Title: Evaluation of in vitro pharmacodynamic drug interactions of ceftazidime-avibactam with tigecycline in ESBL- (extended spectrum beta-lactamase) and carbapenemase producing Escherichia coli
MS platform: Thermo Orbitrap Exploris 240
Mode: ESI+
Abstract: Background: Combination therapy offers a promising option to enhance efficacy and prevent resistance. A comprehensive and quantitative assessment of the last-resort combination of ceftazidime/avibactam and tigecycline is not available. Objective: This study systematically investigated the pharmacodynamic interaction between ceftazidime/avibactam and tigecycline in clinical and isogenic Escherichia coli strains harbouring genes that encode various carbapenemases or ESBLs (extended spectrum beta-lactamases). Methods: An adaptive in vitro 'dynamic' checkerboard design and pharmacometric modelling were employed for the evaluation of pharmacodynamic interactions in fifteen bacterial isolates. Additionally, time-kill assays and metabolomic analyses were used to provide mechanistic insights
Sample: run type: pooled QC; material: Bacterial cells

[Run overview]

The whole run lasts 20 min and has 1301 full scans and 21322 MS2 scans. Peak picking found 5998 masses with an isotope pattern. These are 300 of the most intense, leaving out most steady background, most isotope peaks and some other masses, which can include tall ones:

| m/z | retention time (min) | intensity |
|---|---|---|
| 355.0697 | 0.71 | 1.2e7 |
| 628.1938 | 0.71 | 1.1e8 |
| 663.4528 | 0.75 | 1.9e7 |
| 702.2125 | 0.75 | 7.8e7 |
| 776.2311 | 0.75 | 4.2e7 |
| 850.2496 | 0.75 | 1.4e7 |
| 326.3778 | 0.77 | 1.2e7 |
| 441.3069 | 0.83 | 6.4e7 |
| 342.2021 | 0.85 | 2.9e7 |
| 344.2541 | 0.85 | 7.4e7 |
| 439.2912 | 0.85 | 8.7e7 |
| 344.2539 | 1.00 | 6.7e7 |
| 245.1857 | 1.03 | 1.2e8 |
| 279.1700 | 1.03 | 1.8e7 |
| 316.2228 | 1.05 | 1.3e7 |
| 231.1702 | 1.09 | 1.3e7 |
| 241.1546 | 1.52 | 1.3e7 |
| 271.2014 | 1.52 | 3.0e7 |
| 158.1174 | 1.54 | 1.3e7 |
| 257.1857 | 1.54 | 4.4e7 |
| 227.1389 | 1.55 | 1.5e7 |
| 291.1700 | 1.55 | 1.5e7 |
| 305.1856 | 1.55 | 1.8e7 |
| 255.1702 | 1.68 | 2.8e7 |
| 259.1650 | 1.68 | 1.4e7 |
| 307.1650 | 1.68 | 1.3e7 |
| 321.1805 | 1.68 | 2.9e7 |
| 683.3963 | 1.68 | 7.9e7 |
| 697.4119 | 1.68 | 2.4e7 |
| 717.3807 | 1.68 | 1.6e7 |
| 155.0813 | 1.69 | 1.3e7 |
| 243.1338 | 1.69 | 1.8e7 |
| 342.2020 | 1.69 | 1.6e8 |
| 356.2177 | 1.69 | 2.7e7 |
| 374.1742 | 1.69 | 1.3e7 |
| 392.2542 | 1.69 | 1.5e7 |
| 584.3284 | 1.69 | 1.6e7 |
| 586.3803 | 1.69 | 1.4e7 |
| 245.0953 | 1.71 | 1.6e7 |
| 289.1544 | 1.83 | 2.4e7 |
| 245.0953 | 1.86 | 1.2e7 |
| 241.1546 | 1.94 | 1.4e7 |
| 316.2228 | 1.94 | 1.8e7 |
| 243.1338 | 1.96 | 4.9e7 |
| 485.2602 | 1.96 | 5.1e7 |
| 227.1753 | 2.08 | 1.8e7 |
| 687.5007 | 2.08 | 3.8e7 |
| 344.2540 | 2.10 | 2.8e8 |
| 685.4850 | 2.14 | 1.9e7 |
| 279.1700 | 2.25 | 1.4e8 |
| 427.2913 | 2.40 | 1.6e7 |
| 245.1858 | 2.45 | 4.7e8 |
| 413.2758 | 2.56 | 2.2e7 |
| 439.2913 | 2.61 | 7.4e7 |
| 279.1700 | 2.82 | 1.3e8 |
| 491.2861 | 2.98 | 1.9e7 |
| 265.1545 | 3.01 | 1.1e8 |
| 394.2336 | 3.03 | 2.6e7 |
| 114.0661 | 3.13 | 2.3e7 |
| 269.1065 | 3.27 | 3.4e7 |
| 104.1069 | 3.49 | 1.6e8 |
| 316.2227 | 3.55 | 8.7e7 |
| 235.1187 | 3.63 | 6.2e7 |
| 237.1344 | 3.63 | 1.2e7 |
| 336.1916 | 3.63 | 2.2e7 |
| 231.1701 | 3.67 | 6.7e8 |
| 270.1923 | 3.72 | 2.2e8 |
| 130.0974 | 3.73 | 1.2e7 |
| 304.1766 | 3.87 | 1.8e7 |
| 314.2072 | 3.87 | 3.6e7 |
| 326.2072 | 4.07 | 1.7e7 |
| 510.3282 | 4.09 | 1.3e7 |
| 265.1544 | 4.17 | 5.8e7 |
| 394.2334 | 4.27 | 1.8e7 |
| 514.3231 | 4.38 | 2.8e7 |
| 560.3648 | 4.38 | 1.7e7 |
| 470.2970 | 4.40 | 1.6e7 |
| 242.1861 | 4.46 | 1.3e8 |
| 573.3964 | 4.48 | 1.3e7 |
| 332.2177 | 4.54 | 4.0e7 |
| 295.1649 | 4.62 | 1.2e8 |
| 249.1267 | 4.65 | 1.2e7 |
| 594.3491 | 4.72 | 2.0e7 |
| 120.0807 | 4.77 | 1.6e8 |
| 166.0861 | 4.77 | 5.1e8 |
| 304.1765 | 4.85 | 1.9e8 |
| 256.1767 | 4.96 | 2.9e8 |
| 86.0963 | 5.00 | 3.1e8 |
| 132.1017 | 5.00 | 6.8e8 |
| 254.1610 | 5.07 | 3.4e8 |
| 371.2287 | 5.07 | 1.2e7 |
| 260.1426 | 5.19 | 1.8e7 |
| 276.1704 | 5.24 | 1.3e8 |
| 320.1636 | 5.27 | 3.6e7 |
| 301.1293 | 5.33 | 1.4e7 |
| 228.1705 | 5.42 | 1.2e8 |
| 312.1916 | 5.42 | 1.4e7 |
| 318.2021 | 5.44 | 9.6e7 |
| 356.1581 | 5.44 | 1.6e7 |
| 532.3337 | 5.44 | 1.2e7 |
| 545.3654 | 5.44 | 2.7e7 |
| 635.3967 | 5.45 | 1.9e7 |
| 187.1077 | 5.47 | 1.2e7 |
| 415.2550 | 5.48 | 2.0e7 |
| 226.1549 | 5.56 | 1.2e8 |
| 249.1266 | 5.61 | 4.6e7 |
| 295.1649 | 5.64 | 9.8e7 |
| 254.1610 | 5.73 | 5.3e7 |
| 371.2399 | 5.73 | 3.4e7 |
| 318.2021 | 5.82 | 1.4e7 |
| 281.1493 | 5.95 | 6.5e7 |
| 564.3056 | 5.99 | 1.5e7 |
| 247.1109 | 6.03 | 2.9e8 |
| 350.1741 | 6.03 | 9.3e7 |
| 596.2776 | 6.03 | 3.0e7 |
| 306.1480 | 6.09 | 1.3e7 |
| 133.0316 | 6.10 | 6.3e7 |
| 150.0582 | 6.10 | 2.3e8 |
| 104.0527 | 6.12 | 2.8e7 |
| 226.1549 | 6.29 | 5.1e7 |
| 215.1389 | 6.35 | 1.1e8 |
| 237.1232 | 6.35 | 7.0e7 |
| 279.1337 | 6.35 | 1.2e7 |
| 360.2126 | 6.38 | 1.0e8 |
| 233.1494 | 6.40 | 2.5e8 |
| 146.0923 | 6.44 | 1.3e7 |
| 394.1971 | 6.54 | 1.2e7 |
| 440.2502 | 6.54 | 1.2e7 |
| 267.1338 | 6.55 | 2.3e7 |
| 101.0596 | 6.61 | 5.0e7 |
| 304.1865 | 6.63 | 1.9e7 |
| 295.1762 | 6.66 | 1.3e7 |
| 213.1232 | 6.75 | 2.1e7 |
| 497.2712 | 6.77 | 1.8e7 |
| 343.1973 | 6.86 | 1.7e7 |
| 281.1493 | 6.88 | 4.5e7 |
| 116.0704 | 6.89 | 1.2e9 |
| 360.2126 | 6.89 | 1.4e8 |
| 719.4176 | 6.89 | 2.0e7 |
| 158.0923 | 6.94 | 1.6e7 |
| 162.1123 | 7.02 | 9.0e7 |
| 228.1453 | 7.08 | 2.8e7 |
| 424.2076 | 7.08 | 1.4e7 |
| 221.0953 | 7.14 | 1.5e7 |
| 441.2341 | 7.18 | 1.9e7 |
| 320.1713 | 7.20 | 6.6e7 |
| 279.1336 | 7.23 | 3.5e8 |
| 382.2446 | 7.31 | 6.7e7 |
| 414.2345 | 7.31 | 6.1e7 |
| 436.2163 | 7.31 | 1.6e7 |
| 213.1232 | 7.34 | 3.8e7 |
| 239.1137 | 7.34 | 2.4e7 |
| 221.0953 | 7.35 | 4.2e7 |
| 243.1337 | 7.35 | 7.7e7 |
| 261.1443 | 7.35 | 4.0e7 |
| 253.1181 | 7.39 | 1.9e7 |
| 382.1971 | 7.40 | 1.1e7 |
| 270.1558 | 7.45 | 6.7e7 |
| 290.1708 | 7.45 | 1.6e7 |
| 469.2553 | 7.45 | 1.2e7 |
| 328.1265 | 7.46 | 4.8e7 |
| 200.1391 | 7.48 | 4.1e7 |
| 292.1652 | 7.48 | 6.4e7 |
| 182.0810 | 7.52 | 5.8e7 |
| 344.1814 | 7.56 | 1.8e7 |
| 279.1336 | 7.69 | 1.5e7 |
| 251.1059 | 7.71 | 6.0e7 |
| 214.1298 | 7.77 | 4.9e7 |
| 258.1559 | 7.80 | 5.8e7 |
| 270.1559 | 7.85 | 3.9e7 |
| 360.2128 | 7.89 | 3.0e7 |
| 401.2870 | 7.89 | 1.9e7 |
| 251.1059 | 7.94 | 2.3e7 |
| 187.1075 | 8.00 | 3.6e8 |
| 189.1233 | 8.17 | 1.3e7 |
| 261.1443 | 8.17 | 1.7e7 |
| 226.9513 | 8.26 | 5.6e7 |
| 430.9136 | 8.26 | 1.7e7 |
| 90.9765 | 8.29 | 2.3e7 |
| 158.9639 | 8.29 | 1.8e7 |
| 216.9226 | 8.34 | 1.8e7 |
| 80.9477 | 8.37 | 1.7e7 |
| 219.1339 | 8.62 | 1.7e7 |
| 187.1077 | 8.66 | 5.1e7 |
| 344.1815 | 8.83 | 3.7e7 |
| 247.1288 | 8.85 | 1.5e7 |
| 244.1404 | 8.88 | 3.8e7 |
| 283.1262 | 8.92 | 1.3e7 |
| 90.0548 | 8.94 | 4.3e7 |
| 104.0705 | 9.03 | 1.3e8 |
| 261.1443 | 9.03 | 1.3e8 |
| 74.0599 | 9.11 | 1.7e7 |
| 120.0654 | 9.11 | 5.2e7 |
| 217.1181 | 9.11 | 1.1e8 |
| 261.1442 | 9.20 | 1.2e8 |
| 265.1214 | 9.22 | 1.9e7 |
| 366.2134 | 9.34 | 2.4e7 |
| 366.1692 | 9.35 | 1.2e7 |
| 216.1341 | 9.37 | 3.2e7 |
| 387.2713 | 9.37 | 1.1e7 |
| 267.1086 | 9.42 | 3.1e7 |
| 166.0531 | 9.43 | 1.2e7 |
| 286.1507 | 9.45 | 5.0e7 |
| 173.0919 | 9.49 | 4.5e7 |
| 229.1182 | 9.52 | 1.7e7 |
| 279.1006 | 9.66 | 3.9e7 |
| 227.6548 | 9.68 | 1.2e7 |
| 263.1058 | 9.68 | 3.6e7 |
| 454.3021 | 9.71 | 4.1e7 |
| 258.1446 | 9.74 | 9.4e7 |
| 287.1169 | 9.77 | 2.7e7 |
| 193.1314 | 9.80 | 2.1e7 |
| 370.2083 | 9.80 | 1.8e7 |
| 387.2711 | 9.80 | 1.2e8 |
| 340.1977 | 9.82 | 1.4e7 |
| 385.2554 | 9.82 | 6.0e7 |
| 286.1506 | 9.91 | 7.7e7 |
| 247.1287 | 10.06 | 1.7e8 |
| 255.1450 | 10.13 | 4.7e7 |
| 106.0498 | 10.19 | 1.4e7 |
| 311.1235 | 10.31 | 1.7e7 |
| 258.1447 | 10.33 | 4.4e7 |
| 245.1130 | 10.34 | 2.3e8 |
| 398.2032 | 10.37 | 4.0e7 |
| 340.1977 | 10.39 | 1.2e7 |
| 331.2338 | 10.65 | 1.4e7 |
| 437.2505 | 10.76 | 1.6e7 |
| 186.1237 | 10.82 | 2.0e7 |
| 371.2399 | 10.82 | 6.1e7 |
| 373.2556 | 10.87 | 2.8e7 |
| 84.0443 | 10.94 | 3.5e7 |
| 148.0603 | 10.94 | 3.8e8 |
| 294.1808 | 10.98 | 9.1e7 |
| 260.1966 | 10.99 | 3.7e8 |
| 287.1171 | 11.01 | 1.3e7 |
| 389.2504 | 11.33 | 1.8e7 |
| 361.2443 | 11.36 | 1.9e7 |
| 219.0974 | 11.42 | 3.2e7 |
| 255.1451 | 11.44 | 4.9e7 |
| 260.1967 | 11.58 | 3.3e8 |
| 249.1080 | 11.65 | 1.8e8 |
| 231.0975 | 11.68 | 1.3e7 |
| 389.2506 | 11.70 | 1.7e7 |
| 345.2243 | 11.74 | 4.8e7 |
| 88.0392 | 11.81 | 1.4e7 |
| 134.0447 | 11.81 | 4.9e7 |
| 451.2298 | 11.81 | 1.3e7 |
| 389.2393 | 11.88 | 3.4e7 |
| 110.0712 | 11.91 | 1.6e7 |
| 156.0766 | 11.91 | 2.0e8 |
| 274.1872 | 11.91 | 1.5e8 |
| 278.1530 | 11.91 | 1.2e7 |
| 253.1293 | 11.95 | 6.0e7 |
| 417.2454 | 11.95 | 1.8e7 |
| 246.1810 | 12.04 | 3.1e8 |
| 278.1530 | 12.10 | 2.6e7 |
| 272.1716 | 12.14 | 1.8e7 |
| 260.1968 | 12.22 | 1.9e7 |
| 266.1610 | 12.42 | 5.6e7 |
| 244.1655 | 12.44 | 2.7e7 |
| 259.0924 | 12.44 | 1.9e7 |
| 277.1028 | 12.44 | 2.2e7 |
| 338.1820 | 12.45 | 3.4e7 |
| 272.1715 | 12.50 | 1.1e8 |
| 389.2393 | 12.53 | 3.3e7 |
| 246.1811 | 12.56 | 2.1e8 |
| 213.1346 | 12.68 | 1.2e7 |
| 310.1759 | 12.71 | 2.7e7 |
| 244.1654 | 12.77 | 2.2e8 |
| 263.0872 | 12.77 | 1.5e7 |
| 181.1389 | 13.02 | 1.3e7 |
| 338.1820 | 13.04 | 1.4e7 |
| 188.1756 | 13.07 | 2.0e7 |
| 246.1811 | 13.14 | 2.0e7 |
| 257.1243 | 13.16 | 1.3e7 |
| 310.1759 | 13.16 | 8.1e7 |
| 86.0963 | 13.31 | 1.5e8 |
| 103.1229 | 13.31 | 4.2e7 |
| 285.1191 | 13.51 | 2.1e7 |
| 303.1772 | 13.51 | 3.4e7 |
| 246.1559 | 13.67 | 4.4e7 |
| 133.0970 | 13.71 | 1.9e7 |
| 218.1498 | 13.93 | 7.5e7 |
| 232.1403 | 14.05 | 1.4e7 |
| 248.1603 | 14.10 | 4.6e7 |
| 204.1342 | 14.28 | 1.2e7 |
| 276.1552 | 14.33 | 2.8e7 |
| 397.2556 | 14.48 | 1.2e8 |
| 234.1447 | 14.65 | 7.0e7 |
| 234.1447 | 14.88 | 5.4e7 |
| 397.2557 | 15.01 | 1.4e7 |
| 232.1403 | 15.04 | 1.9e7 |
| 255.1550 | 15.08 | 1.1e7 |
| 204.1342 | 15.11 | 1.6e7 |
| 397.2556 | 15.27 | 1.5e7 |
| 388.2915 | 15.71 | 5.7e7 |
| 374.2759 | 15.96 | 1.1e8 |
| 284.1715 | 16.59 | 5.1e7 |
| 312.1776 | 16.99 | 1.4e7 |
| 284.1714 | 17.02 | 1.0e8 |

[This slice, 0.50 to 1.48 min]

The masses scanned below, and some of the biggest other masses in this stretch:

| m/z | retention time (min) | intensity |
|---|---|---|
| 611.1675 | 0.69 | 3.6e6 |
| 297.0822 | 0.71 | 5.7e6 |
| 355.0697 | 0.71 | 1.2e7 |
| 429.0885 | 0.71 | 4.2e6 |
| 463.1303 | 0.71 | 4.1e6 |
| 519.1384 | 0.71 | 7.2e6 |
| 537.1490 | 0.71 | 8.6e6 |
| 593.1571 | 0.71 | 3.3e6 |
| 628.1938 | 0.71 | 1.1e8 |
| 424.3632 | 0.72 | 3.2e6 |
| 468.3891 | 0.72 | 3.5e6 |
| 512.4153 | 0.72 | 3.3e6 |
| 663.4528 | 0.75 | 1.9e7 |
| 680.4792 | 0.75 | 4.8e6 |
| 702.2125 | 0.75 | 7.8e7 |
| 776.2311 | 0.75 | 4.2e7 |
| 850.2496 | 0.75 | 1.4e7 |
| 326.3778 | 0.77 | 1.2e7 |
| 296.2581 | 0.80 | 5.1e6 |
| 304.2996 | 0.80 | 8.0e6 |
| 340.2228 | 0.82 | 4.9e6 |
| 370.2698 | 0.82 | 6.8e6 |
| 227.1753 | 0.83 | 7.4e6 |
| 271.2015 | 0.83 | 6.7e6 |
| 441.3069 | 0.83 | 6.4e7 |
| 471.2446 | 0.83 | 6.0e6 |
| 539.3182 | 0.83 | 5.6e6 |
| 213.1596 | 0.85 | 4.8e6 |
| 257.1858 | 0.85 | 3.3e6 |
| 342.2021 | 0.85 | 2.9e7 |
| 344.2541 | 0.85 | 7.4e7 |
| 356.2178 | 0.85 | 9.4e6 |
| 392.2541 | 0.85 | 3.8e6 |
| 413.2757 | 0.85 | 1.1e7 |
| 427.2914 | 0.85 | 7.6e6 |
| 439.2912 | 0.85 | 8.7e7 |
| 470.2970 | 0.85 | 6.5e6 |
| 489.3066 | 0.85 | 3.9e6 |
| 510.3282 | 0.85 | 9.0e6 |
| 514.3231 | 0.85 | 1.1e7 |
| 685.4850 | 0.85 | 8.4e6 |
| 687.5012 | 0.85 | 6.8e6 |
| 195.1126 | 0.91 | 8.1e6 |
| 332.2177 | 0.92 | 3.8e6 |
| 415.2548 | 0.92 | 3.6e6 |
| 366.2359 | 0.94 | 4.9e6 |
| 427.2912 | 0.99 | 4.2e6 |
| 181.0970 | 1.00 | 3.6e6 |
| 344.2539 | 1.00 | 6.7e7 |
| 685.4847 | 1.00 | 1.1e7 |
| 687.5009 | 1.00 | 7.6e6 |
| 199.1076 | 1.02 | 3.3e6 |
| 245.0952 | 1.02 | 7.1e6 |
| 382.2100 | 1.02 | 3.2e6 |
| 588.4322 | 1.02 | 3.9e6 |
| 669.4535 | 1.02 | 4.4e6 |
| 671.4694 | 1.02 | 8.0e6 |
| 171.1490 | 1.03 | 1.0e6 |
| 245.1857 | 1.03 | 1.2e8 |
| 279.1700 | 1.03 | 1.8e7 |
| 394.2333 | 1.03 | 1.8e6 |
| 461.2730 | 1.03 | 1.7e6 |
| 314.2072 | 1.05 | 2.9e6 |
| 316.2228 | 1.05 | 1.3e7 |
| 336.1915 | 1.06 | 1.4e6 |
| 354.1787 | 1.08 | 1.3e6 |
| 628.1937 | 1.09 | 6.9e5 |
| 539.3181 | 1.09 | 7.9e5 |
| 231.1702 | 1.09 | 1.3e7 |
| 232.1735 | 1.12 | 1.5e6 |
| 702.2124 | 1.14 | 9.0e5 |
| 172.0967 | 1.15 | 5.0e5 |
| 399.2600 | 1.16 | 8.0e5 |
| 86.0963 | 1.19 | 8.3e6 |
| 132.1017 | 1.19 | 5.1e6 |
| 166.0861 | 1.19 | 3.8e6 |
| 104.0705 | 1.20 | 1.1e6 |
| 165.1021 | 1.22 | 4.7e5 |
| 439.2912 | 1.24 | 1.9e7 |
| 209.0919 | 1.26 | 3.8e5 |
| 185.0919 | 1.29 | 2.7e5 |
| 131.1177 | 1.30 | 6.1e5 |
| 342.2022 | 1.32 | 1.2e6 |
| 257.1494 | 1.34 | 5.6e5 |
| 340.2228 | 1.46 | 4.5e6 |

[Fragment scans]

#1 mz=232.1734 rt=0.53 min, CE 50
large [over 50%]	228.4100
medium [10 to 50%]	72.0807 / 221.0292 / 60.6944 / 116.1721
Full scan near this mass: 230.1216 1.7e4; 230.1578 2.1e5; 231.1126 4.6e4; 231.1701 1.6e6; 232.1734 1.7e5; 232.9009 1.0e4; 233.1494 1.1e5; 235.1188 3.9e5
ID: Ion formula C11H23N2O3+; adduct and structure open. What was isolated is the M+1 isotope of that ion.

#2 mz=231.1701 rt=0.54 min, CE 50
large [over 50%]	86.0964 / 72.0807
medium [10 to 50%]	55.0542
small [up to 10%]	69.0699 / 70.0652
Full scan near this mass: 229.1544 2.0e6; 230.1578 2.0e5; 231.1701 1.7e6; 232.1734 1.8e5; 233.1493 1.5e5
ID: Tentatively ValylIsoleucine, CCC(C)C(NC(=O)C(N)C(C)C)C(=O)O or a related isomer (C11H22N2O3, [M+H]+). Class: Carboxylic acids and derivatives.
Peak assignments:
- 86.0964 C5H12N+
- 72.0807 C4H10N+
- 70.0652 C4H8N+
- 69.0699 C5H9+
- 55.0542 C4H7+

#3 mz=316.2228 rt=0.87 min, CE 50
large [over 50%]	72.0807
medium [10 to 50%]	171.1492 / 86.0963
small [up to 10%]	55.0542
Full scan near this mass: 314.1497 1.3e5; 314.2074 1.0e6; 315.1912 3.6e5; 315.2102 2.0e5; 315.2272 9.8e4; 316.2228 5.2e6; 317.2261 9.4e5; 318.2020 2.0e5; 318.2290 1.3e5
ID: Likely CC(C)C(N)C(=O)NC(C(=O)NC(C(=O)O)C(C)C)C(C)C or a close isomer (C15H29N3O4, [M+H]+). Class: Polypeptides.
Peak assignments:
- 171.1492 C9H19N2O+
- 86.0963 C5H12N+
- 72.0807 C4H10N+
- 55.0542 C4H7+

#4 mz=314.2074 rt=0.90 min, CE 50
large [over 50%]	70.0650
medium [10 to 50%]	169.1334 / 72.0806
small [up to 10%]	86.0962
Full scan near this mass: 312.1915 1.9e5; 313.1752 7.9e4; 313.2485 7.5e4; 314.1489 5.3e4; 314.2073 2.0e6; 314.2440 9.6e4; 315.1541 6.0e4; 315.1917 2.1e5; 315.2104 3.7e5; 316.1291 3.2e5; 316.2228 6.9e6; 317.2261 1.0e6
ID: Tentatively Pro-Val-Val, CC(C)C(NC(=O)C(NC(=O)C1CCCN1)C(C)C)C(=O)O or a related isomer (C15H27N3O4, [M+H]+).
Peak assignments:
- 169.1334 C9H17N2O+
- 86.0962 C5H12N+
- 72.0806 C4H10N+
- 70.0650 C4H8N+

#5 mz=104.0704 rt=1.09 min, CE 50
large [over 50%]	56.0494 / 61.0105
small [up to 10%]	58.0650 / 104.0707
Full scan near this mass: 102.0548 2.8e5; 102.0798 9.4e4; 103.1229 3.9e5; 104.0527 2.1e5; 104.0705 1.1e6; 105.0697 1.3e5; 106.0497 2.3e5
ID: Likely formula C4H9NO2 ([M+H]+, ion C4H10NO2+).
Candidates for C4H9NO2 [M+H]+, with the chance of each:
- (3-aminooxetan-3-yl)methanol, NC1(CO)COC1 0.11
- not listed 0.89
Peak assignments:
- 104.0707 C4H10NO2+ precursor
- 58.0650 C3H8N+ (loss of CH2O2)
- 56.0494 C3H6N+ (loss of CH4O2)

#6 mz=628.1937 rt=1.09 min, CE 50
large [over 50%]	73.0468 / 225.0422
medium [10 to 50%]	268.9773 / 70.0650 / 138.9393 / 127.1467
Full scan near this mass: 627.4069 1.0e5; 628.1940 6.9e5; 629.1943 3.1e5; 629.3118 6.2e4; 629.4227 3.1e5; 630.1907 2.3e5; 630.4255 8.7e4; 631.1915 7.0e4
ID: Reads as siloxane background ion. A better scan would help confirm this.

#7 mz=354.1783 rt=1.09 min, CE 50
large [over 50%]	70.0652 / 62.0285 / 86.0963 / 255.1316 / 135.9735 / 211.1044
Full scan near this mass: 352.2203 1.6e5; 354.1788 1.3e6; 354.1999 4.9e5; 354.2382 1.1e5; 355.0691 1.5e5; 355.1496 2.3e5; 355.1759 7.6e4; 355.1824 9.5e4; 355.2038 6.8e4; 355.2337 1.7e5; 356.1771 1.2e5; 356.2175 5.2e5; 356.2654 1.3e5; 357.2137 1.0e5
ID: This mass peaks at the same time as that of scan 3, and the two masses fit one molecule, C15H29N3O4, as [M+H]+ there and [M+K]+ here. The ion is then C15H29KN3O4+.

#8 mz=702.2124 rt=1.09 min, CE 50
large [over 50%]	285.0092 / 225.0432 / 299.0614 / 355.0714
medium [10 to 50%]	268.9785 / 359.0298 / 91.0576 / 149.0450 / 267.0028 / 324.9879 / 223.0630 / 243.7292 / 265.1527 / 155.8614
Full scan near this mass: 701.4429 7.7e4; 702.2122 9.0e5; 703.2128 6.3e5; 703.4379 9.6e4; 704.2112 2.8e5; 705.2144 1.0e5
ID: Reads as siloxane background ion.

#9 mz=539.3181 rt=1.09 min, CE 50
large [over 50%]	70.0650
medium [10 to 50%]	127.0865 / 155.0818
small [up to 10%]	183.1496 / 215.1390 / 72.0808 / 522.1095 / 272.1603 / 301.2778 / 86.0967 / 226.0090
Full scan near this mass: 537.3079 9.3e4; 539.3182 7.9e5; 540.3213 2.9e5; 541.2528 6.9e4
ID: Tentatively CCC(C)C(NC(=O)C1CCCN1C(=O)CN)C(=O)NCC(=O)N1CCCC1C(=O)NC(C(=O)O)C(C)C or a related isomer (C25H42N6O7, [M+H]+). Class: Polypeptides.
Candidates for C25H42N6O7 [M+H]+, with the chance of each:
- CCC(C)C(NC(=O)C1CCCN1C(=O)CN)C(=O)NCC(=O)N1CCCC1C(=O)NC(C(=O)O)C(C)C 0.18
- CC(C)CC(NC(=O)C1CCCN1C(=O)CN)C(=O)NCC(=O)N1CCCC1C(=O)NC(C(=O)O)C(C)C (in silico) 0.05
- not listed 0.77
Peak assignments:
- 215.1390 C10H19N2O3+
- 183.1496 C10H19N2O+
- 155.0818 C7H11N2O2+
- 127.0865 C6H11N2O+
- 72.0808 C4H10N+
- 70.0650 C4H8N+

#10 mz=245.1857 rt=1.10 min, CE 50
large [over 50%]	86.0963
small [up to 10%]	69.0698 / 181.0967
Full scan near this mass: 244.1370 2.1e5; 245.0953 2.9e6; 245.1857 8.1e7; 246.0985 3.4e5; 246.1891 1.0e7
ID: Tentatively H-Leu-Ile-OH, CCC(C)C(NC(=O)C(N)CC(C)C)C(=O)O or a related isomer (C12H24N2O3, [M+H]+). Class: Carboxylic acids and derivatives.
Peak assignments:
- 86.0963 C5H12N+
- 69.0698 C5H9+

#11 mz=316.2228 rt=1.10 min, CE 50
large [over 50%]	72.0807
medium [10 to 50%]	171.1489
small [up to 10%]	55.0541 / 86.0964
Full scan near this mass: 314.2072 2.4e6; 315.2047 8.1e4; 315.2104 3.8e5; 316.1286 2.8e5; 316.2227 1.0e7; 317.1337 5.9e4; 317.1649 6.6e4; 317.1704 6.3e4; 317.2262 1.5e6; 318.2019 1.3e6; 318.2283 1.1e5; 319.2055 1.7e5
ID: Likely CC(C)C(N)C(=O)NC(C(=O)NC(C(=O)O)C(C)C)C(C)C or a close isomer (C15H29N3O4, [M+H]+). Class: Polypeptides.
Peak assignments:
- 171.1489 C9H19N2O+
- 86.0964 C5H12N+
- 72.0807 C4H10N+
- 55.0541 C4H7+

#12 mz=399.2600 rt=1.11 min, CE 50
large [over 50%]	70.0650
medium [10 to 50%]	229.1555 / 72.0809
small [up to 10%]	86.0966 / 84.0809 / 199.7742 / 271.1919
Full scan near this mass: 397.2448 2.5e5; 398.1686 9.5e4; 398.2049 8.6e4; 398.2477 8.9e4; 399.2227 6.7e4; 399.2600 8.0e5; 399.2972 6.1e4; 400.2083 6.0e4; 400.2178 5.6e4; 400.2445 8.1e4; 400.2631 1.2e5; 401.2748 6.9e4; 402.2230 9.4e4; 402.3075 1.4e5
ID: Tentatively CCC(C)C(NC(=O)C1CCCN1C(=O)C(NC(=O)C(C)N)C(C)C)C(=O)O or a related isomer (C19H34N4O5, [M+H]+).
Candidates for C19H34N4O5 [M+H]+, with the chance of each:
- CCC(C)C(NC(=O)C1CCCN1C(=O)C(NC(=O)C(C)N)C(C)C)C(=O)O 0.19
- CC(C)CC(NC(=O)C1CCCN1C(=O)C(NC(=O)C(C)N)C(C)C)C(=O)O (in silico) 0.03
- not listed 0.78
Peak assignments:
- 271.1919 C16H23N4+
- 229.1555 C11H21N2O3+
- 86.0966 C5H12N+
- 84.0809 C5H10N+
- 72.0809 C4H10N+
- 70.0650 C4H8N+

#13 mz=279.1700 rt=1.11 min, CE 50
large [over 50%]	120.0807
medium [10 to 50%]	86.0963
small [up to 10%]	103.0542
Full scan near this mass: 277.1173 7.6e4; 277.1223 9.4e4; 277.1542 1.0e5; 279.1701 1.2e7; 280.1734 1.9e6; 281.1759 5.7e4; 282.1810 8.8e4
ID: Tentatively H-Phe-Leu-OH, CC(C)CC(NC(=O)C(N)Cc1ccccc1)C(=O)O or a related isomer (C15H22N2O3, [M+H]+). Class: Carboxylic acids and derivatives.
Peak assignments:
- 120.0807 C8H10N+
- 103.0542 C8H7+
- 86.0963 C5H12N+

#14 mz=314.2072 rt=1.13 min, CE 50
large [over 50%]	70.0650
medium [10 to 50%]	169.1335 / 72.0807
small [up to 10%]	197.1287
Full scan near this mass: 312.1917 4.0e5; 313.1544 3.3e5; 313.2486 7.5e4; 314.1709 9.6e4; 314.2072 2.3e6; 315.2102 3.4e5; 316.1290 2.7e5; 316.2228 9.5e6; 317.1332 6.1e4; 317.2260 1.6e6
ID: Tentatively Pro-Val-Val, CC(C)C(NC(=O)C(NC(=O)C1CCCN1)C(C)C)C(=O)O or a related isomer (C15H27N3O4, [M+H]+).
Peak assignments:
- 169.1335 C9H17N2O+
- 72.0807 C4H10N+
- 70.0650 C4H8N+

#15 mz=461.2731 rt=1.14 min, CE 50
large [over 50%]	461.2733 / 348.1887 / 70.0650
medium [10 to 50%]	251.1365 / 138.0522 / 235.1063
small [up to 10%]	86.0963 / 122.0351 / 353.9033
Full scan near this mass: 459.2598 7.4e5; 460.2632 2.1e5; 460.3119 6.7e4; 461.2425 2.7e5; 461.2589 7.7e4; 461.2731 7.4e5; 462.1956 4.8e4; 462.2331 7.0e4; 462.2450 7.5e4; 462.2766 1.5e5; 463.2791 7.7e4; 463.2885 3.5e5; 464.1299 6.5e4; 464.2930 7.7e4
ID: Likely formula C22H38N4O5 ([M+Na]+, ion C22H38N4NaO5+).
Candidates for C22H38N4O5 [M+Na]+, with the chance of each:
- CC(C)CC(N)C(=O)N1CCCC1C(=O)N1CCCC1C(=O)NC(CC(C)C)C(=O)O 0.05
- CCC(C)C(N)C(=O)N1CCCC1C(=O)N1CCCC1C(=O)NC(C(=O)O)C(C)CC (in silico) 0.04
- CCC(C)C(N)C(=O)N1CCCC1C(=O)N1CCCC1C(=O)NC(CC(C)C)C(=O)O (in silico) 0.04
- not listed 0.87
Peak assignments:
- 461.2733 C22H38N4NaO5+ precursor
- 348.1887 C16H27N3NaO4+
- 251.1365 C11H20N2NaO3+
- 138.0522 C5H9NNaO2+
- 122.0351 C5H4N3O+
- 86.0963 C5H12N+
- 70.0650 C4H8N+

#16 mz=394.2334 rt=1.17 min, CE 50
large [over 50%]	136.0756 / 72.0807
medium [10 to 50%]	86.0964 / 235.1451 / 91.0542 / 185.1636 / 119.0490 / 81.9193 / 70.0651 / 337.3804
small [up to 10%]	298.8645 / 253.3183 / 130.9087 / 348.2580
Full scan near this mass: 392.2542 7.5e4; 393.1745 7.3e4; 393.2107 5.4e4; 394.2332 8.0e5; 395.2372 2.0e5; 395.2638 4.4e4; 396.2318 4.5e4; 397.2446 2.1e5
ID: Tentatively Tyr-Val-Leu, CC(C)CC(NC(=O)C(NC(=O)C(N)Cc1ccc(O)cc1)C(C)C)C(=O)O or a related isomer (C20H31N3O5, [M+H]+).
Candidates for C20H31N3O5 [M+H]+, with the chance of each:
- Tyr-Val-Leu, CC(C)CC(NC(=O)C(NC(=O)C(N)Cc1ccc(O)cc1)C(C)C)C(=O)O 0.25
- Tyr-Val-Ile, CCC(C)C(NC(=O)C(NC(=O)C(N)Cc1ccc(O)cc1)C(C)C)C(=O)O 0.07
- not listed 0.68
Peak assignments:
- 136.0756 C8H10NO+
- 119.0490 C8H7O+
- 91.0542 C7H7+
- 86.0964 C5H12N+
- 72.0807 C4H10N+
- 70.0651 C4H8N+

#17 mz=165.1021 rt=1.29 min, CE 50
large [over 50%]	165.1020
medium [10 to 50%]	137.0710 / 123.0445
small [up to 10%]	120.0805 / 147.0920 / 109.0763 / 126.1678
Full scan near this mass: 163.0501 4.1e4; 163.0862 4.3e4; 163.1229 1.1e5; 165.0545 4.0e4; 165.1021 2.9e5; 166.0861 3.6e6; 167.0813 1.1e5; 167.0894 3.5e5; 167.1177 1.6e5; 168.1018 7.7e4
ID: Ion formula C9H13N2O+; adduct and structure open.
Peak assignments:
- 165.1020 C9H13N2O+ precursor
- 147.0920 C9H11N2+ (loss of H2O)
- 137.0710 C7H9N2O+ (loss of C2H4)
- 120.0805 C8H10N+ (loss of CH3NO)
- 109.0763 C6H9N2+ (loss of C3H4O)

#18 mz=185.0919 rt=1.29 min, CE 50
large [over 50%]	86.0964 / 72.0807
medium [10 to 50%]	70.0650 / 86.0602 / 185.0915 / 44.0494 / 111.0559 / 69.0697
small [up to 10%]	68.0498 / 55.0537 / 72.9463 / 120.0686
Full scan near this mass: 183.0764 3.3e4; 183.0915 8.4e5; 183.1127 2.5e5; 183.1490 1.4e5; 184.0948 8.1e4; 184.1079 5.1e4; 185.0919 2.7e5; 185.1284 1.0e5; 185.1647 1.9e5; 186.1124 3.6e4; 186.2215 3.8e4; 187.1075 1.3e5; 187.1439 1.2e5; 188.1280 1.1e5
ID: Ion formula C8H13N2O3+; adduct and structure open.
Candidates for C8H12N2O3 [M+H]+, with the chance of each:
- 3-[3-(hydroxymethyl)pyrazin-2-yl]propane-1,2-diol, OCc1nccnc1CC(O)CO 0.08
- 4-pyrazin-2-ylbutane-1,2,3-triol, OCC(O)C(O)Cc1cnccn1 0.04
- not listed 0.88
Peak assignments:
- 185.0915 C8H13N2O3+ precursor
- 111.0559 C5H7N2O+ (loss of C3H6O2)
- 86.0964 C5H12N+ (loss of C3HNO3)
- 86.0602 C4H8NO+ (loss of C4H5NO2)
- 72.0807 C4H10N+
- 70.0650 C4H8N+
- 69.0697 C5H9+
- 68.0498 C4H6N+
- 55.0537 C4H7+
- 44.0494 C2H6N+

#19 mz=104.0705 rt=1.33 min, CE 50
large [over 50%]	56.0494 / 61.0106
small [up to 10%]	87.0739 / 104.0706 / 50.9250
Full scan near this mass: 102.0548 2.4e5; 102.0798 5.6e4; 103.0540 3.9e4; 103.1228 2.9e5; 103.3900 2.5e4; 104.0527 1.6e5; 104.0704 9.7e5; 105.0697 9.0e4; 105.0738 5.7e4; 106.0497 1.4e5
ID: Ion formula C4H10NO2+; adduct and structure open.
Peak assignments:
- 104.0706 C4H10NO2+ precursor
- 56.0494 C3H6N+ (loss of CH4O2)

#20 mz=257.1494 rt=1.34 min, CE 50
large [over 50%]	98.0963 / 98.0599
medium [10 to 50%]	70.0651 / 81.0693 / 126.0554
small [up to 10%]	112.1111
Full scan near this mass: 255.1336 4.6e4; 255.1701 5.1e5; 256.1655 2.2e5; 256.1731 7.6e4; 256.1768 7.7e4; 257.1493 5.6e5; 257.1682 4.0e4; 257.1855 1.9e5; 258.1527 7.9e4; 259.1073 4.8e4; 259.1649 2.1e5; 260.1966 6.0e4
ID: Ion formula C12H21N2O4+; adduct and structure open. Class: Carboxylic acids and derivatives.
Candidates for C12H20N2O4 [M+H]+, with the chance of each:
- CCC(C)C(NC(=O)C1CCCN1C=O)C(=O)O (in silico) 0.06
- CC(C)CC(NC(=O)C1CCCN1C=O)C(=O)O (in silico) 0.04
- not listed 0.90
Peak assignments:
- 126.0554 C6H8NO2+
- 112.1111 C7H14N+
- 98.0963 C6H12N+
- 98.0599 C5H8NO+
- 81.0693 C6H9+
- 70.0651 C4H8N+

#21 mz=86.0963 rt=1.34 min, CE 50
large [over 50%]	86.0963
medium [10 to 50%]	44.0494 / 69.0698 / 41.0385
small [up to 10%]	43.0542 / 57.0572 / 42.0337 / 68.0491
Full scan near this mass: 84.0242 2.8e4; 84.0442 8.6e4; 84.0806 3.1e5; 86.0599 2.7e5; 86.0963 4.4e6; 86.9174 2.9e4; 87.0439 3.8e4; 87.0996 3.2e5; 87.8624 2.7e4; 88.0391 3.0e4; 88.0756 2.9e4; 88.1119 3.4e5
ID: Ion formula C5H12N+; adduct and structure open. May be an in-source fragment.
Peak assignments:
- 86.0963 C5H12N+ precursor
- 69.0698 C5H9+ (loss of NH3)
- 44.0494 C2H6N+ (loss of C3H6)
- 43.0542 C3H7+ (loss of C2H5N)
- 42.0337 C2H4N+ (loss of C3H8)
- 41.0385 C3H5+ (loss of C2H7N)

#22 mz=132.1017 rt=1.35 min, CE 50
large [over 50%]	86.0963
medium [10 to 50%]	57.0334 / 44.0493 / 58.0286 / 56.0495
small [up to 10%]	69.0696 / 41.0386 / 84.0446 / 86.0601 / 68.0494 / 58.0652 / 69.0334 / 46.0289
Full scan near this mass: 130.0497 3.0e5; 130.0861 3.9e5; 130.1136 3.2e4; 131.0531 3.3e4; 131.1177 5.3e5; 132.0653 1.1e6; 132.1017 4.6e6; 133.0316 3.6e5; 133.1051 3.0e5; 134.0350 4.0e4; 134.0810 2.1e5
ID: Ion formula C6H14NO2+; adduct and structure open. Class: Carboxylic acids and derivatives.
Peak assignments:
- 86.0963 C5H12N+ (loss of CH2O2)
- 86.0601 C4H8NO+ (loss of C2H6O)
- 84.0446 C4H6NO+
- 69.0696 C5H9+ (loss of CH5NO2)
- 68.0494 C4H6N+
- 58.0652 C3H8N+ (loss of C3H6O2)
- 58.0286 C2H4NO+ (loss of C4H10O)
- 57.0334 C3H5O+ (loss of C3H9NO)
- 56.0495 C3H6N+ (loss of C3H8O2)
- 44.0493 C2H6N+ (loss of C4H8O2)
- 41.0386 C3H5+ (loss of C3H9NO2)

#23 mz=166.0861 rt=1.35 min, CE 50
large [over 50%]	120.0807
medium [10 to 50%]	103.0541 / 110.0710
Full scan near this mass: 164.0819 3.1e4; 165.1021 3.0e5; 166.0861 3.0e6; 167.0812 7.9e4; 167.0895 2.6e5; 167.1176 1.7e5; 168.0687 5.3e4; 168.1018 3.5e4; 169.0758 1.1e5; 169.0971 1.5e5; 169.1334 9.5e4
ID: Ion formula C9H12NO2+; adduct and structure open. Class: Carboxylic acids and derivatives. May be an in-source fragment.
Peak assignments:
- 120.0807 C8H10N+ (loss of CH2O2)
- 103.0541 C8H7+ (loss of CH5NO2)

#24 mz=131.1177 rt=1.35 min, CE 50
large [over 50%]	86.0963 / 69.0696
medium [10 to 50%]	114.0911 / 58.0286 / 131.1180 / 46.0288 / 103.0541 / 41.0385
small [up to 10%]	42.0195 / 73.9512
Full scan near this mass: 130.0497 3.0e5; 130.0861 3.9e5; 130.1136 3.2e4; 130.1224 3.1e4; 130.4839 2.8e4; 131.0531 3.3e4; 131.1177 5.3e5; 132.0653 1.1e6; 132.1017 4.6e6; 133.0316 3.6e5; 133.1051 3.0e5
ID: Likely formula C6H14N2O ([M+H]+, ion C6H15N2O+).
Candidates for C6H14N2O [M+H]+, with the chance of each:
- N-(5-aminopentyl)formamide, NCCCCCNC=O 0.45
- not listed 0.55
Peak assignments:
- 131.1180 C6H15N2O+ precursor
- 114.0911 C6H12NO+ (loss of NH3)
- 86.0963 C5H12N+ (loss of CH3NO)
- 69.0696 C5H9+ (loss of CH6N2O)
- 58.0286 C2H4NO+ (loss of C4H11N)
- 46.0288 CH4NO+ (loss of C5H11N)
- 41.0385 C3H5+ (loss of C3H10N2O)

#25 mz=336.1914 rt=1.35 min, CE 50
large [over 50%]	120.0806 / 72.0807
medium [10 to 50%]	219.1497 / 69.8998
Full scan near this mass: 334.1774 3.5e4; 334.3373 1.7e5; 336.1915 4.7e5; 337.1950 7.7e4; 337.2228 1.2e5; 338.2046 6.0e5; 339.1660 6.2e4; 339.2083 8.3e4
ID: Ion formula C17H26N3O4+; adduct and structure open.
Candidates for C17H25N3O4 [M+H]+, with the chance of each:
- Phe-Val-Ala, CC(NC(=O)C(NC(=O)C(N)Cc1ccccc1)C(C)C)C(=O)O 0.06
- Phe-Ala-Val, CC(NC(=O)C(N)Cc1ccccc1)C(=O)NC(C(=O)O)C(C)C 0.05
- not listed 0.89
Peak assignments:
- 219.1497 C13H19N2O+
- 120.0806 C8H10N+
- 72.0807 C4H10N+

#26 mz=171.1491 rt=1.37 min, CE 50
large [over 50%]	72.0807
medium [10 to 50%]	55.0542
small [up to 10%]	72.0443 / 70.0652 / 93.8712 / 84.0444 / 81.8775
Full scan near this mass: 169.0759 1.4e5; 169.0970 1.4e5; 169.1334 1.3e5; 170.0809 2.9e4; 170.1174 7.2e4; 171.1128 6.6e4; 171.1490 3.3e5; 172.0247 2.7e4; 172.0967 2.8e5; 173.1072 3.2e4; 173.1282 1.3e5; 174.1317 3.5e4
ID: Ion formula C9H19N2O+; adduct and structure open. Class: Carboxylic acids and derivatives.
Candidates for C9H18N2O [M+H]+, with the chance of each:
- CC(C)C(N)C(=O)N1CCCC1 0.10
- not listed 0.90
Peak assignments:
- 84.0444 C4H6NO+ (loss of C5H13N)
- 72.0807 C4H10N+ (loss of C5H9NO)
- 72.0443 C3H6NO+ (loss of C6H13N)
- 70.0652 C4H8N+
- 55.0542 C4H7+

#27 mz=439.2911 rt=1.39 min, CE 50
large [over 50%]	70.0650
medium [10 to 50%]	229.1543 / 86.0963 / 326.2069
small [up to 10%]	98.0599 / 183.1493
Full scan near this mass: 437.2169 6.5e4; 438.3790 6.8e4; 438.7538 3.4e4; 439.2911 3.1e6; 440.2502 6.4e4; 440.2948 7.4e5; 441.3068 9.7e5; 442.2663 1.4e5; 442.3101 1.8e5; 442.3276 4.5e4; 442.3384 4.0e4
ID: Likely formula C22H38N4O5 ([M+H]+, ion C22H39N4O5+). Class: Polypeptides.
Candidates for C22H38N4O5 [M+H]+, with the chance of each:
- CC(C)CC(N)C(=O)N1CCCC1C(=O)N1CCCC1C(=O)NC(CC(C)C)C(=O)O 0.04
- CCC(C)C(NC(=O)C1CCCN1C(=O)C1CCCN1C(=O)C(N)CC(C)C)C(=O)O (in silico) 0.04
- CCC(C)C(N)C(=O)N1CCCC1C(=O)N1CCCC1C(=O)NC(C(=O)O)C(C)CC (in silico) 0.03
- CCC(C)C(N)C(=O)N1CCCC1C(=O)N1CCCC1C(=O)NC(CC(C)C)C(=O)O (in silico) 0.03
- not listed 0.86
Peak assignments:
- 326.2069 C16H28N3O4+
- 229.1543 C11H21N2O3+
- 183.1493 C10H19N2O+
- 98.0599 C5H8NO+
- 86.0963 C5H12N+
- 70.0650 C4H8N+

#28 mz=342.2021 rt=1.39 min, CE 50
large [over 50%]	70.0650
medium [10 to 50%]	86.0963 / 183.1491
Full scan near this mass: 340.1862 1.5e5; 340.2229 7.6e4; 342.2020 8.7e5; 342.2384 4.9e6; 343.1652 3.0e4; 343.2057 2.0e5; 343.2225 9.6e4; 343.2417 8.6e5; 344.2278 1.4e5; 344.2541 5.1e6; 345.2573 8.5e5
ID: Likely formula C16H27N3O5 ([M+H]+, ion C16H28N3O5+).
Peak assignments:
- 183.1491 C10H19N2O+
- 86.0963 C5H12N+
- 70.0650 C4H8N+

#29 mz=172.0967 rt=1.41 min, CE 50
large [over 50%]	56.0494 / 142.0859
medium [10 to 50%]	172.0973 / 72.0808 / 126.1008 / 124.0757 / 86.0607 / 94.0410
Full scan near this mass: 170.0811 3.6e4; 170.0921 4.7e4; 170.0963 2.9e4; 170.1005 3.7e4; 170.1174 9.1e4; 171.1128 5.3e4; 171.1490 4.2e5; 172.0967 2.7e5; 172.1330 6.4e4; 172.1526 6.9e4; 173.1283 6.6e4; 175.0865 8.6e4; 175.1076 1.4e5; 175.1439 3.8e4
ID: Ion formula C8H14NO3+; adduct and structure open.
Peak assignments:
- 172.0973 C8H14NO3+ precursor
- 142.0859 C7H12NO2+ (loss of CH2O)
- 124.0757 C7H10NO+ (loss of CH4O2)
- 94.0410 C6H6O+•
- 86.0607 C4H8NO+ (loss of C4H6O2)
- 72.0808 C4H10N+
- 56.0494 C3H6N+

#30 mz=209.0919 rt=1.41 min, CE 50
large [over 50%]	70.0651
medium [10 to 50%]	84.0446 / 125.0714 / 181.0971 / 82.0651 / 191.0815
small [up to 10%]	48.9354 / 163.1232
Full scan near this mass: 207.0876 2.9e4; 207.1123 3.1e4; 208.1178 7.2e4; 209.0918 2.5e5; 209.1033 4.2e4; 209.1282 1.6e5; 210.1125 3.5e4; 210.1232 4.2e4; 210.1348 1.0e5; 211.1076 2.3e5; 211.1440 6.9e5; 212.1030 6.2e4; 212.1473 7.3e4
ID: Ion formula C10H13N2O3+; adduct and structure open.
Candidates, with the chance of each:
- 1,7-diazatricyclo[7.3.0.03,7]dodecane-2,6,8-trione, O=C1C2CCC(=O)N2C(=O)C2CCCN12 as [M+H]+ 0.21
- Cyclo(Pro-Glu), O=C(O)CCC1NC(=O)C2CCCN2C1=O as [M+H-H2O]+ 0.10
- PyroGlu-Pro, O=C1CCC(C(=O)N2CCCC2C(=O)O)N1 as [M+H-H2O]+ 0.06
- not listed 0.63
Peak assignments:
- 191.0815 C10H11N2O2+ (loss of H2O)
- 181.0971 C9H13N2O2+ (loss of CO)
- 125.0714 C6H9N2O+ (loss of C4H4O2)
- 84.0446 C4H6NO+
- 82.0651 C5H8N+
- 70.0651 C4H8N+

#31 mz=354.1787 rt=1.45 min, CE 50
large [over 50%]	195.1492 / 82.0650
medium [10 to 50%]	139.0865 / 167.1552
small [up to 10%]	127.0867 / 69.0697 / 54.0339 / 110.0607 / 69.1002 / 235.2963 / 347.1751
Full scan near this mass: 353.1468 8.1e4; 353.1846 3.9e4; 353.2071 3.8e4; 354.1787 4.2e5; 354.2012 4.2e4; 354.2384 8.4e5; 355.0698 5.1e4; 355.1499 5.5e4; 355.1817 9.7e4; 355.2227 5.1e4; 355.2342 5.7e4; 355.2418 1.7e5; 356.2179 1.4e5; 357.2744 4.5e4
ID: This mass peaks at the same time as that of scan 3, and together they fit one molecule, C15H29N3O4, as [M+H]+ there and [M+K]+ here. So this ion is probably C15H29KN3O4+.
Peak assignments:
- 195.1492 C11H19N2O+
- 139.0865 C7H11N2O+
- 127.0867 C6H11N2O+
- 110.0607 C6H8NO+
- 82.0650 C5H8N+
- 69.0697 C5H9+
- 54.0339 C3H4N+

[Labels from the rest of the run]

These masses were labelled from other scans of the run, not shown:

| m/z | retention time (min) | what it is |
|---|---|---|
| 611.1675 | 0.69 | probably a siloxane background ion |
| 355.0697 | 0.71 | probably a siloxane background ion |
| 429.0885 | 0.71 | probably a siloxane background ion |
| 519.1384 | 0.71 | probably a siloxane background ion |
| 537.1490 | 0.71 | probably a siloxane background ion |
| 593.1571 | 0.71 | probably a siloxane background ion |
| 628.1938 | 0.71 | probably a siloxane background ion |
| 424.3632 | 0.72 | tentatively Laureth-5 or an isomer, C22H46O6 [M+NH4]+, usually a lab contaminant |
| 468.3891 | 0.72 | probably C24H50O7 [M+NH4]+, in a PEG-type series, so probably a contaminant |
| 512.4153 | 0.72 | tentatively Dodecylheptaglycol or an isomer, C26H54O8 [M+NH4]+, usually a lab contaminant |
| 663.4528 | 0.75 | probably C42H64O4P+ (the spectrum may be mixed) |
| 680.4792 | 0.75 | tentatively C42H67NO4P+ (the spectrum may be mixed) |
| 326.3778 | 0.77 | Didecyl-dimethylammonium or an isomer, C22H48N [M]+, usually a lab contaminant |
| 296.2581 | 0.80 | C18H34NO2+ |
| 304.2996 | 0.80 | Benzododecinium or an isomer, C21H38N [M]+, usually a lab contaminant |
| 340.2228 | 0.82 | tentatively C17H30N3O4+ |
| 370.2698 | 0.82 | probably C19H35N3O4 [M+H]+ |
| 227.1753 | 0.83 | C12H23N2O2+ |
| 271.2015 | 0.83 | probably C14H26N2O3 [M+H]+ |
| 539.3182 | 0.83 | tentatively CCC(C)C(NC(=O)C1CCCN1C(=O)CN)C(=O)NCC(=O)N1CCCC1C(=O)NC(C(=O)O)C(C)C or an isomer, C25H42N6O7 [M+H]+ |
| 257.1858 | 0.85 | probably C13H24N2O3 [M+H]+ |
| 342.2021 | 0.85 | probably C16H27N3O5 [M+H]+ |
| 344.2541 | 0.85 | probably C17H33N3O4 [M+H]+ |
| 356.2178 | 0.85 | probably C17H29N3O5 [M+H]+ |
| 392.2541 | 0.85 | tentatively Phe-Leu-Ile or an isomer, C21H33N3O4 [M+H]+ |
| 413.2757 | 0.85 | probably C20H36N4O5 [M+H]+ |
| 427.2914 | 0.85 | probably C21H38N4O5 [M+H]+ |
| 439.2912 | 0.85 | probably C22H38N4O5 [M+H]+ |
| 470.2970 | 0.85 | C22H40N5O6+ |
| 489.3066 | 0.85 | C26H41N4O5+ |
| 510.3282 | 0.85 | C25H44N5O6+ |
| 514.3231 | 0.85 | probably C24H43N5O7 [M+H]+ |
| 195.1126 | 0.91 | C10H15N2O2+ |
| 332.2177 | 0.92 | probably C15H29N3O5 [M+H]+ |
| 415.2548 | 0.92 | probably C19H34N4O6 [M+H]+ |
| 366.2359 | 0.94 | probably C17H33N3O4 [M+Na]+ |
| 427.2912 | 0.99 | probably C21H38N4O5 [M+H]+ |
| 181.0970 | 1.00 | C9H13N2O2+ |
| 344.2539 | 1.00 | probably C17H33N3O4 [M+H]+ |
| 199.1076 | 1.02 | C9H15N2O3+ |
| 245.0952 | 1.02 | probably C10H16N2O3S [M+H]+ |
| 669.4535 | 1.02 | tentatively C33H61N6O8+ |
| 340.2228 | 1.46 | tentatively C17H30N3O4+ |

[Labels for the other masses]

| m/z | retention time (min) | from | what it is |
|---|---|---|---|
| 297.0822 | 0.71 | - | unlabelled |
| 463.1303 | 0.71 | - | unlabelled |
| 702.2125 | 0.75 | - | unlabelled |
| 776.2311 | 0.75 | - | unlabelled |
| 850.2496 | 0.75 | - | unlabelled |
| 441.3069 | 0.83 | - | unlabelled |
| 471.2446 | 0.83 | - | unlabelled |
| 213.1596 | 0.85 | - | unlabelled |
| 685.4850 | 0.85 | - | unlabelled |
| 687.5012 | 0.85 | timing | probably [2M+H]+ of the molecule that gives 344.2541 (C17H33N3O4) |
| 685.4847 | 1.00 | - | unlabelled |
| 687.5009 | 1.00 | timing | probably [2M+H]+ of the molecule that gives 344.2539 (C17H33N3O4) |
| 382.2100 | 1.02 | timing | probably [M+K]+ of the molecule that gives 344.2539 (C17H33N3O4) |
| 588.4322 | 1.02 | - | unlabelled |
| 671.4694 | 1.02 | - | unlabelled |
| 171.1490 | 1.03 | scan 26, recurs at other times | C9H19N2O+ (perhaps background, or a peak's tail) |
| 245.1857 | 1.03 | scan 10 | tentatively H-Leu-Ile-OH or an isomer, C12H24N2O3 [M+H]+ |
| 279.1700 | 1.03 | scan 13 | tentatively H-Phe-Leu-OH or an isomer, C15H22N2O3 [M+H]+ |
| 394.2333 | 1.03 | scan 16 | tentatively Tyr-Val-Leu or an isomer, C20H31N3O5 [M+H]+ |
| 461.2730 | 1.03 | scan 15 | probably C22H38N4O5 [M+Na]+ |
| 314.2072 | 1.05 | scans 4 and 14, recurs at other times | tentatively Pro-Val-Val or an isomer, C15H27N3O4 [M+H]+ (perhaps background, or a peak's tail) |
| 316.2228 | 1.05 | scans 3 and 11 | likely CC(C)C(N)C(=O)NC(C(=O)NC(C(=O)O)C(C)C)C(C)C or an isomer, C15H29N3O4 [M+H]+ |
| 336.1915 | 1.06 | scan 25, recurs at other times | C17H26N3O4+ (perhaps background, or a peak's tail) |
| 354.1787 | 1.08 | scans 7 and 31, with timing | probably [M+K]+ of the molecule that gives 316.2228 (likely CC(C)C(N)C(=O)NC(C(=O)NC(C(=O)O)C(C)C)C(C)C or an isomer) |
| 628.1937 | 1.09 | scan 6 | probably a siloxane background ion |
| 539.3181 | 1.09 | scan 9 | tentatively CCC(C)C(NC(=O)C1CCCN1C(=O)CN)C(=O)NCC(=O)N1CCCC1C(=O)NC(C(=O)O)C(C)C or an isomer, C25H42N6O7 [M+H]+ |
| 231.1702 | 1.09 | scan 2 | tentatively ValylIsoleucine or an isomer, C11H22N2O3 [M+H]+ |
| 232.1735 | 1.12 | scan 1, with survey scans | probably an isotope peak of 231.1702 |
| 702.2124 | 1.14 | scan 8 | probably a siloxane background ion |
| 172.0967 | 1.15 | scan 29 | C8H14NO3+ |
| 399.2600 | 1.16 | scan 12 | tentatively CCC(C)C(NC(=O)C1CCCN1C(=O)C(NC(=O)C(C)N)C(C)C)C(=O)O or an isomer, C19H34N4O5 [M+H]+ |
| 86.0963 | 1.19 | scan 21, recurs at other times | C5H12N+ (perhaps background, or a peak's tail) |
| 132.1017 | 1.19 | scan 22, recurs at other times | C6H14NO2+ (perhaps background, or a peak's tail) |
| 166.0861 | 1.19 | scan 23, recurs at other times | C9H12NO2+ (perhaps background, or a peak's tail) |
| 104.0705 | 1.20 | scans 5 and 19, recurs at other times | probably C4H9NO2 [M+H]+ (perhaps background, or a peak's tail) |
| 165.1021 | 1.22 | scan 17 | C9H13N2O+ |
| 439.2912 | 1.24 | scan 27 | probably C22H38N4O5 [M+H]+ |
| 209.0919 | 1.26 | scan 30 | C10H13N2O3+ |
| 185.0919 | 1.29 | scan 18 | C8H13N2O3+ |
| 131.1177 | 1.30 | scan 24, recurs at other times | probably C6H14N2O [M+H]+ (perhaps background, or a peak's tail) |
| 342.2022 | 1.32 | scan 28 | probably C16H27N3O5 [M+H]+ |
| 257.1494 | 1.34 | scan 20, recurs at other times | C12H21N2O4+ (perhaps background, or a peak's tail) |

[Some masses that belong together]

- At 0.85 min, 2 masses probably come from one molecule, C17H33N3O4: 344.2541 [M+H]+ and 687.5012 [2M+H]+.
- At 1.00 min, 3 masses probably come from one molecule, C17H33N3O4: 344.2539 [M+H]+, 382.2100 [M+K]+ and 687.5009 [2M+H]+.
- At 1.05 min, 2 masses probably come from one molecule, likely CC(C)C(N)C(=O)NC(C(=O)NC(C(=O)O)C(C)C)C(C)C or an isomer (C15H29N3O4): 316.2228 [M+H]+ and 354.1787 [M+K]+.